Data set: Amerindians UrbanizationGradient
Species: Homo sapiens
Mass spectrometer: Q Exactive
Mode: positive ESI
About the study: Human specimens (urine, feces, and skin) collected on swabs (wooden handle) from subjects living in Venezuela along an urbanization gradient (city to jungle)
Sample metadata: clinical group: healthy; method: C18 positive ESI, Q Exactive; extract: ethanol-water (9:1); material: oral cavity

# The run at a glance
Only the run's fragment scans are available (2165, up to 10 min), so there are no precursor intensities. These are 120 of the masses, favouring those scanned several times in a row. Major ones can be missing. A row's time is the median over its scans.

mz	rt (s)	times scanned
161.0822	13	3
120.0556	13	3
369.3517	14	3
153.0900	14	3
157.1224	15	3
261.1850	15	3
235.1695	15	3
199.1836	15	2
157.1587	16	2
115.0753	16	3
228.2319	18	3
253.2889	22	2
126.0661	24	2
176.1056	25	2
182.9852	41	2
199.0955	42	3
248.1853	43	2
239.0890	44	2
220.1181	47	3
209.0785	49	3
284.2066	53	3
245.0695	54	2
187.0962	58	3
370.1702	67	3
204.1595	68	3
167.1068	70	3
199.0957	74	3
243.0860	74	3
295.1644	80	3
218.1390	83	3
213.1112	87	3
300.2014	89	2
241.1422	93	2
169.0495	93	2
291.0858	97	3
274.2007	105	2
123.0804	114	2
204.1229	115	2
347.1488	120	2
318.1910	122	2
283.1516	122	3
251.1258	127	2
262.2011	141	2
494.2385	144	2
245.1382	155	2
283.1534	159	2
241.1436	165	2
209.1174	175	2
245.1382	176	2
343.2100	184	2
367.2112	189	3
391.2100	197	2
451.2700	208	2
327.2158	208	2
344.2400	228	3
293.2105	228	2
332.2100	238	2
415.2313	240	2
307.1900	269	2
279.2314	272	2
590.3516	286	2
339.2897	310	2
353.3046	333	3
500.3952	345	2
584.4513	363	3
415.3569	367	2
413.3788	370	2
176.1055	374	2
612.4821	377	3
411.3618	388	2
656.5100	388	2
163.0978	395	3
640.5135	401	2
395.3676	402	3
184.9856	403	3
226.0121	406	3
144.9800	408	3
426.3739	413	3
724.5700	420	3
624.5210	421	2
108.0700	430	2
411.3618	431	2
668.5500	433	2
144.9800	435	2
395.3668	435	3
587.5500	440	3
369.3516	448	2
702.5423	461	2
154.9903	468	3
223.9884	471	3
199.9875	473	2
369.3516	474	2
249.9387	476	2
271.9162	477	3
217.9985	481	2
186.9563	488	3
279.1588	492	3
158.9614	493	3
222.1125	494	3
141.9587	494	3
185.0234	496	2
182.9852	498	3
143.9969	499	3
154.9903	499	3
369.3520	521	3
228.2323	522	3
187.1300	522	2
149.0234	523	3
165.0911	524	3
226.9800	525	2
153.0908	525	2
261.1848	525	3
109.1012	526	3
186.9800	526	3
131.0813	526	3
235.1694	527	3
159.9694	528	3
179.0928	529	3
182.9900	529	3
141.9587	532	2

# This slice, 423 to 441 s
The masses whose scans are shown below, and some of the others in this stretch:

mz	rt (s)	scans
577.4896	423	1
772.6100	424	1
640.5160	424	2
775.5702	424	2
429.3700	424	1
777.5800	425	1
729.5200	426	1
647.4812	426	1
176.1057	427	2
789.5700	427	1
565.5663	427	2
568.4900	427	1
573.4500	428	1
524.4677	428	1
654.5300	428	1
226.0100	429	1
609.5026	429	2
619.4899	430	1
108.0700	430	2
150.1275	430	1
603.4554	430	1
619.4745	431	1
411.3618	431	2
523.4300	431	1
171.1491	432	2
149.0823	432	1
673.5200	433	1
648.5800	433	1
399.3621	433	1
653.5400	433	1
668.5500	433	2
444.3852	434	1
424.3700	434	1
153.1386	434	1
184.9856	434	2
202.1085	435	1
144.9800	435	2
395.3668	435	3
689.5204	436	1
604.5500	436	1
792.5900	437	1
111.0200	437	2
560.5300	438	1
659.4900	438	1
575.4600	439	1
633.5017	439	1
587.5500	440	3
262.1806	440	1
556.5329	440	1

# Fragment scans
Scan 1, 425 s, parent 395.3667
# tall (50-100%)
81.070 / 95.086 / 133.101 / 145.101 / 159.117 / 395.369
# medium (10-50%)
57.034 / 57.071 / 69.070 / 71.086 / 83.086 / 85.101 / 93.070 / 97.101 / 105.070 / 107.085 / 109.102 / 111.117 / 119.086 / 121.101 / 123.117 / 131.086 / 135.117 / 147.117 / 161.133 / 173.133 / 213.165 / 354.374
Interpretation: Likely formula C29H50O2 ([M+H-2H2O]+, ion C29H47+). Confidence 0.86. Class: Steroids and steroid derivatives.
Peaks: 395.369 C29H47+ precursor; 213.165 C16H21+; 173.133 C13H17+; 161.133 C12H17+; 159.117 C12H15+; 147.117 C11H15+; 145.101 C11H13+; 135.117 C10H15+; 131.086 C10H11+; 123.117 C9H15+; 119.086 C9H11+; 111.117 C8H15+; 109.102 C8H13+; 107.085 C8H11+; 105.070 C8H9+; 97.101 C7H13+; 95.086 C7H11+; 93.070 C7H9+; 85.101 C6H13+; 83.086 C6H11+; 81.070 C6H9+; 71.086 C5H11+; 69.070 C5H9+; 57.071 C4H9+

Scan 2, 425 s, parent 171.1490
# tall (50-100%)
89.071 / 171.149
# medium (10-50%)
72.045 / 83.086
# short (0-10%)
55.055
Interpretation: Likely formula C9H18N2O ([M+H]+, ion C9H19N2O+). Confidence 0.90.
Ranked candidates for C9H18N2O [M+H]+: 3-Cyclohexyl-1,1-dimethylurea, CN(C)C(=O)NC1CCCCC1, p=0.28; none of these, p=0.72
Peaks: 171.149 C9H19N2O+ precursor; 89.071 C3H9N2O+; 83.086 C6H11+; 72.045 C3H6NO+; 55.055 C4H7+

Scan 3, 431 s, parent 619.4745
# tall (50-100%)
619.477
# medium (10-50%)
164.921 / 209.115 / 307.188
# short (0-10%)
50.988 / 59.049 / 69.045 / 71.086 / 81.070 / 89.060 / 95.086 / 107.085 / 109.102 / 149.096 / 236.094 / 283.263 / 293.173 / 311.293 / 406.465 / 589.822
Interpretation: Small ions: 109.102 C8H13+, 107.085 C8H11+, 95.086 C7H11+, 89.060 C4H9O2+, 81.070 C6H9+, 71.086 C5H11+, 69.045 C3H5N2+, 59.049 C3H7O+.

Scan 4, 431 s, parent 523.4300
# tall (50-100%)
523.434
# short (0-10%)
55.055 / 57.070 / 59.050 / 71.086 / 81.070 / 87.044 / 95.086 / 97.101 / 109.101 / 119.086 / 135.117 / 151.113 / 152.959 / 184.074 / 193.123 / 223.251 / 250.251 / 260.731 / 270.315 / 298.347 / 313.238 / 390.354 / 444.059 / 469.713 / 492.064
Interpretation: Small ions: 135.117 C10H15+, 119.086 C9H11+, 109.101 C8H13+, 97.101 C7H13+, 95.086 C7H11+, 87.044 C4H7O2+, 81.070 C6H9+, 71.086 C5H11+, 59.050 C3H7O+, 57.070 C4H9+, 55.055 C4H7+.

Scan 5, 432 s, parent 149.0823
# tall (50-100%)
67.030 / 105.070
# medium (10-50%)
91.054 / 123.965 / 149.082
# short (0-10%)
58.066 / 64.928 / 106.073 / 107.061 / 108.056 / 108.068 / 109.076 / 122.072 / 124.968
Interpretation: Composition C7H9N4+; not identified further.

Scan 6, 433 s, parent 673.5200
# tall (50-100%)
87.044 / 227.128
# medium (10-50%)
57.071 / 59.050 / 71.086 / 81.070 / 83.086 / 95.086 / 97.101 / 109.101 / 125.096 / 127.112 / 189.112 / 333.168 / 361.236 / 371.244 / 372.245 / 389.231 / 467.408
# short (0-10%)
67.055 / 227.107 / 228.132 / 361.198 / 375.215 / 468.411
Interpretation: Small ions: 127.112 C8H15O+, 109.101 C8H13+, 97.101 C7H13+, 95.086 C7H11+, 87.044 C4H7O2+, 83.086 C6H11+, 81.070 C6H9+, 71.086 C5H11+, 59.050 C3H7O+, 57.071 C4H9+.

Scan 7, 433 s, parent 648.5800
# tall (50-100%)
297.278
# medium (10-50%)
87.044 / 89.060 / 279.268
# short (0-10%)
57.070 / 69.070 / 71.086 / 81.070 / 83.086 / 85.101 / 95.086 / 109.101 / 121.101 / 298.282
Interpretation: Small ions: 95.086 C7H11+, 89.060 C4H9O2+, 87.044 C4H7O2+, 85.101 C6H13+, 81.070 C6H9+, 71.086 C5H11+, 57.070 C4H9+.

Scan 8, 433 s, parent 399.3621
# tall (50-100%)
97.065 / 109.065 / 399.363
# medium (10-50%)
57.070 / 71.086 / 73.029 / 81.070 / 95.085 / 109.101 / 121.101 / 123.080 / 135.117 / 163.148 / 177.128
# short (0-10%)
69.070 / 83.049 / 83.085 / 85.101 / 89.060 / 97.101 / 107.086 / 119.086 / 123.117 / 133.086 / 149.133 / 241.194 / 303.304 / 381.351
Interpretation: [M+H]+ of C28H46O; best candidate, uncertain: campest-4-en-3-one, CC(C)C(C)CCC(C)C1CCC2C3CCC4=CC(=O)CCC4(C)C3CCC12C. Confidence 0.67. Class: Steroids and steroid derivatives.
Ranked candidates for C28H46O [M+H]+: campest-4-en-3-one, CC(C)C(C)CCC(C)C1CCC2C3CCC4=CC(=O)CCC4(C)C3CCC12C, p=0.67; CCC(C)CCCC(C)C1CCC2C3CCC4=CC(=O)CCC4(C)C3CCC12C, p=0.03; none of these, p=0.30
Peaks: 399.363 C28H47O+ precursor; 381.351 C28H45+; 303.304 C22H39+; 177.128 C12H17O+; 163.148 C12H19+; 149.133 C11H17+; 135.117 C10H15+; 123.117 C9H15+; 119.086 C9H11+; 109.101 C8H13+; 109.065 C7H9O+; 107.086 C8H11+; 97.101 C7H13+; 97.065 C6H9O+; 95.085 C7H11+; 85.101 C6H13+; 83.085 C6H11+; 83.049 C5H7O+; 81.070 C6H9+; 71.086 C5H11+; 69.070 C5H9+; 57.070 C4H9+

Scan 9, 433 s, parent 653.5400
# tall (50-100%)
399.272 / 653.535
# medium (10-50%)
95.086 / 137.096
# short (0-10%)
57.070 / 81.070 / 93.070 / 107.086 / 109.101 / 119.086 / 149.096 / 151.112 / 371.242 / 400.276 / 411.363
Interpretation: Small ions: 151.112 C10H15O+, 149.096 C10H13O+, 137.096 C9H13O+, 119.086 C9H11+, 109.101 C8H13+, 107.086 C8H11+, 95.086 C7H11+, 93.070 C7H9+, 81.070 C6H9+, 57.070 C4H9+.

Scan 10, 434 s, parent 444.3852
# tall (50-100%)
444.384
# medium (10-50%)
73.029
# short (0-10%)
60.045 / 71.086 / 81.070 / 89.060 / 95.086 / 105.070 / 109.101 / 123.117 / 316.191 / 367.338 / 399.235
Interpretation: Small ions: 123.117 C9H15+, 109.101 C8H13+, 105.070 C8H9+, 95.086 C7H11+, 89.060 C4H9O2+, 81.070 C6H9+, 73.029 C3H5O2+, 71.086 C5H11+, 60.045 C2H6NO+. Often a marker: 89.060 (polyethylene glycol unit); isomers are possible.

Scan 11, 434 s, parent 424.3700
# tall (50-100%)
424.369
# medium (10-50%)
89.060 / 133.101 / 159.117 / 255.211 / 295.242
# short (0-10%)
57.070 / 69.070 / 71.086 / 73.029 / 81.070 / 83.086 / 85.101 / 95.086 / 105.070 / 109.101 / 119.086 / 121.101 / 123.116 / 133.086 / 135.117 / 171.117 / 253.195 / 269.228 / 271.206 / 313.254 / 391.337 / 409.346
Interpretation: Small ions: 171.117 C13H15+, 159.117 C12H15+, 135.117 C10H15+, 123.116 C9H15+, 119.086 C9H11+, 109.101 C8H13+, 105.070 C8H9+, 95.086 C7H11+, 89.060 C4H9O2+, 85.101 C6H13+, 83.086 C6H11+, 81.070 C6H9+, 73.029 C3H5O2+, 71.086 C5H11+, 69.070 C5H9+, 57.070 C4H9+. Often a marker: 89.060 (polyethylene glycol unit); isomers are possible.

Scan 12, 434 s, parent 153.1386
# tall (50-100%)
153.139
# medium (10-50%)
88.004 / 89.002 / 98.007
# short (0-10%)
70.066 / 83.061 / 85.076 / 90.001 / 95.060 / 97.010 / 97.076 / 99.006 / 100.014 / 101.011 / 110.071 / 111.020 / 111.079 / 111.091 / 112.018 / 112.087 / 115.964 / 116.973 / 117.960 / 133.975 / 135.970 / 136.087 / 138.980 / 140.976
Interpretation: Composition C9H17N2+; not identified further. Another ion of the same compound would help confirm this.

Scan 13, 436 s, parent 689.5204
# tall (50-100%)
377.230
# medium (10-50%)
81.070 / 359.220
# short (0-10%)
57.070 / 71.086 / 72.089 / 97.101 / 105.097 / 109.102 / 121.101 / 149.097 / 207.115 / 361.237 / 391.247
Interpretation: Small ions: 109.102 C8H13+, 97.101 C7H13+, 81.070 C6H9+, 71.086 C5H11+. Tentative formulas, best first: C39H69N4O6+ 0.12.

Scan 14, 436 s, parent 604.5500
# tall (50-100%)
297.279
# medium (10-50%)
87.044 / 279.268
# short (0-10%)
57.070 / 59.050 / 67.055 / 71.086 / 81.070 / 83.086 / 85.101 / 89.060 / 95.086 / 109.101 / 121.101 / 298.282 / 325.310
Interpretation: Tentative formulas, best first: C35H74NO6+ 0.57. The first would be C35H70O6 as [M+NH4]+. Under C35H74NO6+: peaks explained: 325.310 C21H41O2+, 297.279 C19H37O2+, 279.268 C19H35O+, 109.101 C8H13+, 95.086 C7H11+, 87.044 C4H7O2+, 85.101 C6H13+, 83.086 C6H11+, 81.070 C6H9+, 71.086 C5H11+, 67.055 C5H7+, 59.050 C3H7O+, 57.070 C4H9+.

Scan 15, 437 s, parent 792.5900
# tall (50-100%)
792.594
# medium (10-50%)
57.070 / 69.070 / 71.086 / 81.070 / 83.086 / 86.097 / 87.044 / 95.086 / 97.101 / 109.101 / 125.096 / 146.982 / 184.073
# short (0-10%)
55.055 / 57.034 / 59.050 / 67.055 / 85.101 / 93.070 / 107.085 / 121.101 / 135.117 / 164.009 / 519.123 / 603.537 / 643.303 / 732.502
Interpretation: Best ion formula, uncertain: C46H83NO7P+. Confidence 0.60.
Peaks: 792.594 C46H83NO7P+ precursor; 184.073 C5H15NO4P+; 135.117 C10H15+; 109.101 C8H13+; 107.085 C8H11+; 97.101 C7H13+; 95.086 C7H11+; 93.070 C7H9+; 87.044 C4H7O2+; 86.097 C5H12N+; 85.101 C6H13+; 83.086 C6H11+; 81.070 C6H9+; 71.086 C5H11+; 69.070 C5H9+; 67.055 C5H7+; 59.050 C3H7O+; 57.070 C4H9+; 57.034 C3H5O+; 55.055 C4H7+

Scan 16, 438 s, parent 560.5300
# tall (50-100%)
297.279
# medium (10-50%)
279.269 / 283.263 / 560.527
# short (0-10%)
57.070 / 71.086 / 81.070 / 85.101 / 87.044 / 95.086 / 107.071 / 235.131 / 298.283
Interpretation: Small ions: 95.086 C7H11+, 87.044 C4H7O2+, 81.070 C6H9+, 71.086 C5H11+.

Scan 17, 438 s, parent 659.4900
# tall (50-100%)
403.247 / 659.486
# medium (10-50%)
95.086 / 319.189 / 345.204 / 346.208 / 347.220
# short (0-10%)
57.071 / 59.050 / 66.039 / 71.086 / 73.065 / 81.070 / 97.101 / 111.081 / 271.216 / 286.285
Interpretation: Small ions: 111.081 C7H11O+, 97.101 C7H13+, 95.086 C7H11+, 81.070 C6H9+, 73.065 C4H9O+, 71.086 C5H11+, 59.050 C3H7O+, 57.071 C4H9+.

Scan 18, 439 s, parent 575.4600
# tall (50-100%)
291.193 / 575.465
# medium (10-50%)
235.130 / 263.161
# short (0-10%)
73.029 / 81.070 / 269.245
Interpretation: Small ions: 81.070 C6H9+, 73.029 C3H5O2+.

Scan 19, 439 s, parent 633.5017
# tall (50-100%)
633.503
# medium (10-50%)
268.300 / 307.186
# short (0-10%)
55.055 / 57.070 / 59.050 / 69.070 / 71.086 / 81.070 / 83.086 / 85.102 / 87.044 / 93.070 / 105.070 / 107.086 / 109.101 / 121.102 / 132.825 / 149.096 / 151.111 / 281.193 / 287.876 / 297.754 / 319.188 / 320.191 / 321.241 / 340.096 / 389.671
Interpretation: Small ions: 149.096 C10H13O+, 109.101 C8H13+, 107.086 C8H11+, 105.070 C8H9+, 93.070 C7H9+, 87.044 C4H7O2+, 85.102 C6H13+, 83.086 C6H11+, 81.070 C6H9+, 71.086 C5H11+, 69.070 C5H9+, 59.050 C3H7O+, 57.070 C4H9+, 55.055 C4H7+.

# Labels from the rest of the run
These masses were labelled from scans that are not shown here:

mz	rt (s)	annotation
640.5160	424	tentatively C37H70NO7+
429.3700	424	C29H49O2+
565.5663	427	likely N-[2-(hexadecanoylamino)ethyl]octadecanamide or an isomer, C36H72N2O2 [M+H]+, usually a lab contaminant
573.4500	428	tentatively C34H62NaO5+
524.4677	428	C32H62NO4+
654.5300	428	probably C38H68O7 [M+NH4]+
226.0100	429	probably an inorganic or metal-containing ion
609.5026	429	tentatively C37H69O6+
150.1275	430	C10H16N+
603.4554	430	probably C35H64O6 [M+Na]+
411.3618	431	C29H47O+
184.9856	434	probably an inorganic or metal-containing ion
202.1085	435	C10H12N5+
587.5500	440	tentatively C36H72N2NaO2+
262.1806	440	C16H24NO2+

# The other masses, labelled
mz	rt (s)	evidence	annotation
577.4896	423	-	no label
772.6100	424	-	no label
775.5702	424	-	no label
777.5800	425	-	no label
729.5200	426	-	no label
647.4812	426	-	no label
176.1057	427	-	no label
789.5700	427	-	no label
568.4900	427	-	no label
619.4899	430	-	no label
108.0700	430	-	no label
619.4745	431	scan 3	no label
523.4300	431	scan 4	no label
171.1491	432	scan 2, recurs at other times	probably C9H18N2O [M+H]+ (perhaps background, or a peak's tail)
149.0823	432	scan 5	probably C7H9N4+
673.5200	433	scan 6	no label
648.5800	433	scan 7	no label
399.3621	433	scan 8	tentatively campest-4-en-3-one, C28H46O [M+H]+
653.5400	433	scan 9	no label
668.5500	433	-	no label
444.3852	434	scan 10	no label
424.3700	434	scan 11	no label
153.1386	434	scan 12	probably C9H17N2+
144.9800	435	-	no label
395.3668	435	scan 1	probably C29H50O2 [M+H-2H2O]+
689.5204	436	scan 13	no label
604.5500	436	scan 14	no label
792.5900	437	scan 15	tentatively C46H83NO7P+
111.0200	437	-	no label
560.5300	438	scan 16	no label
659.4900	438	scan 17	no label
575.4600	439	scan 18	no label
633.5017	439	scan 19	no label
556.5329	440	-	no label